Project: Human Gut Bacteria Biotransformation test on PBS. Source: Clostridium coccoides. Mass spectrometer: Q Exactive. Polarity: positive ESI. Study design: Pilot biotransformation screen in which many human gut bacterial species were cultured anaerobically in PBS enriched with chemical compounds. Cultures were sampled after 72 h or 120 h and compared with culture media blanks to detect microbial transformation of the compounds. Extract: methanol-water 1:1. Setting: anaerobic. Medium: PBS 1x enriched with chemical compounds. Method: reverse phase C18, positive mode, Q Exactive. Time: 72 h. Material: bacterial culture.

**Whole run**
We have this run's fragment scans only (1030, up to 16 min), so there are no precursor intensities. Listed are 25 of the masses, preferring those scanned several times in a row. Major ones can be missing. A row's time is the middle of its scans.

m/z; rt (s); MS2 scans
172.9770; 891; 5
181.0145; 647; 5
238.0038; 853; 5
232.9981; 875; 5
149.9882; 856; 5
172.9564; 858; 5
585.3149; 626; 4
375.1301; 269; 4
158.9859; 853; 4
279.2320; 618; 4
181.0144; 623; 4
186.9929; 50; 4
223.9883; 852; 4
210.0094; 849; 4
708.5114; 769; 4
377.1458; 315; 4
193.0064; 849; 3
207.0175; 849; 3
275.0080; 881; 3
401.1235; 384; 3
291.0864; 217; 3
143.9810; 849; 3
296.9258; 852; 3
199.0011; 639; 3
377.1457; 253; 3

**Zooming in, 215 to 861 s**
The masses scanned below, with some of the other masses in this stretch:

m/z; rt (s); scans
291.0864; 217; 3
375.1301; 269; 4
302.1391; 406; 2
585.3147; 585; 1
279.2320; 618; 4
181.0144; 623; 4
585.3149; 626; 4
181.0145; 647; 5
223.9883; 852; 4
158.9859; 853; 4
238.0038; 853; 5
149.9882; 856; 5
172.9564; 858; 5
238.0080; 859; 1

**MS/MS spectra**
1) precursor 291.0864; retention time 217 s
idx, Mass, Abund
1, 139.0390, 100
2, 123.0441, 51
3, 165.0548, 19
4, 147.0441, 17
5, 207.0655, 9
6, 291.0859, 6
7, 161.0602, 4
[M+H]+ of epicatechin (C15H14O6); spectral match. Oc1cc(O)c2c(c1)OC(c1ccc(O)c(O)c1)C(O)C2 Could also be 3`,4,4`,5,7-Pentahydroxyflavan (Oc1cc(O)c2c(c1)OC(c1ccc(O)c(O)c1)CC2O). Compound class: Phenylpropanoids and polyketides / Flavonoids.
Annotated peaks:
291.0859: precursor
207.0655: C11H11O4+ (loss of C4H4O2)
165.0548: C9H9O3+
161.0602: C10H9O2+
147.0441: C9H7O2+
139.0390: C7H7O3+
123.0441: C7H7O2+

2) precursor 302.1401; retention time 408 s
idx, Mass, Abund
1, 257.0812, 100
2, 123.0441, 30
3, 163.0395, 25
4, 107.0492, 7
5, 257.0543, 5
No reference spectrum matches. Formula: undetermined. Mass differences fit C2H7N to 257.0812.

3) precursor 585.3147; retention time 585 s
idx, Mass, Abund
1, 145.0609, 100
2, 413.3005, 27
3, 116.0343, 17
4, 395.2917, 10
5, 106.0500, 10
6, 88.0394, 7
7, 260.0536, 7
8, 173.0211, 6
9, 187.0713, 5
C25H50N2O11P+; most likely C25H49N2O11P as [M+H]+. No structure assigned. Confidence 0.74. Likely class: Carboxylic acids and derivatives.
Annotated peaks:
413.3005: C22H41N2O5+
260.0536: C6H15NO8P+
187.0713: C7H11N2O4+
173.0211: C3H10O6P+
145.0609: C5H9N2O3+
116.0343: C4H6NO3+
106.0500: C3H8NO3+
88.0394: C3H6NO2+
Candidates for C25H49N2O11P [M+H]+, with the chance of each:
CC(C)CCCCCCCCCCCC(O)CC(=O)NCC(=O)NC(COP(=O)(O)OCC(O)CO)C(=O)O (in silico) (0.15)
other (0.85)

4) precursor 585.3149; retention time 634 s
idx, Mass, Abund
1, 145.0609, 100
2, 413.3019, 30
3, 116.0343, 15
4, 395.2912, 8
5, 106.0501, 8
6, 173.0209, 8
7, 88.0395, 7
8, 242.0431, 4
C25H50N2O11P+; most likely C25H49N2O11P as [M+H]+. No structure assigned. Confidence 0.74. Likely class: Carboxylic acids and derivatives.
Annotated peaks:
395.2912: C22H39N2O4+
242.0431: C6H13NO7P+
173.0209: C3H10O6P+
145.0609: C5H9N2O3+
116.0343: C4H6NO3+
106.0501: C3H8NO3+
88.0395: C3H6NO2+
Candidates for C25H49N2O11P [M+H]+, with the chance of each:
CC(C)CCCCCCCCCCCC(O)CC(=O)NCC(=O)NC(COP(=O)(O)OCC(O)CO)C(=O)O (in silico) (0.15)
other (0.85)

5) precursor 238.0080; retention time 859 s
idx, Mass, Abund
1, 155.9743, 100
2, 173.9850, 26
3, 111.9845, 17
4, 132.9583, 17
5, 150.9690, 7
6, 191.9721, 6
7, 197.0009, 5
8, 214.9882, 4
Likely inorganic or metal-containing ion. Confidence 0.65.

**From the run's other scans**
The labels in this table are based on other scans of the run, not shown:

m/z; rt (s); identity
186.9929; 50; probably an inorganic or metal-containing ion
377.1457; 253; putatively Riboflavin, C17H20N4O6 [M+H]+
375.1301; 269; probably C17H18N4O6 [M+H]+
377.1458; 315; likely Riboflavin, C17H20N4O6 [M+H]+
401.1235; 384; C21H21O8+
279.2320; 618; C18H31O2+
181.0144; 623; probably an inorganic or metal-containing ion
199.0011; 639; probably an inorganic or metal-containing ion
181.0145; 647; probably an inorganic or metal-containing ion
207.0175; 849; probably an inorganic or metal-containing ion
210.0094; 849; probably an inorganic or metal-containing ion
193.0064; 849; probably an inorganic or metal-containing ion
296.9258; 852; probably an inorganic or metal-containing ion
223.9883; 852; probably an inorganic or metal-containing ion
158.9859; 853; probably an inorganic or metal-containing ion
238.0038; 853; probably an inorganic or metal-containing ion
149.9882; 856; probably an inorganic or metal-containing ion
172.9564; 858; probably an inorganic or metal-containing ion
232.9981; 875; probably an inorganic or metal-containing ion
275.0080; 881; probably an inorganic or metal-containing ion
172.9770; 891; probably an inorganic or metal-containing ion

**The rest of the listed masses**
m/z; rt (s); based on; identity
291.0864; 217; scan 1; putatively epicatechin or an isomer, C15H14O6 [M+H]+
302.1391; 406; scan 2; no label
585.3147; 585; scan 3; probably C25H49N2O11P [M+H]+
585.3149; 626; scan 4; probably C25H49N2O11P [M+H]+
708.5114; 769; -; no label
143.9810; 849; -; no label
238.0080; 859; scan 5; probably an inorganic or metal-containing ion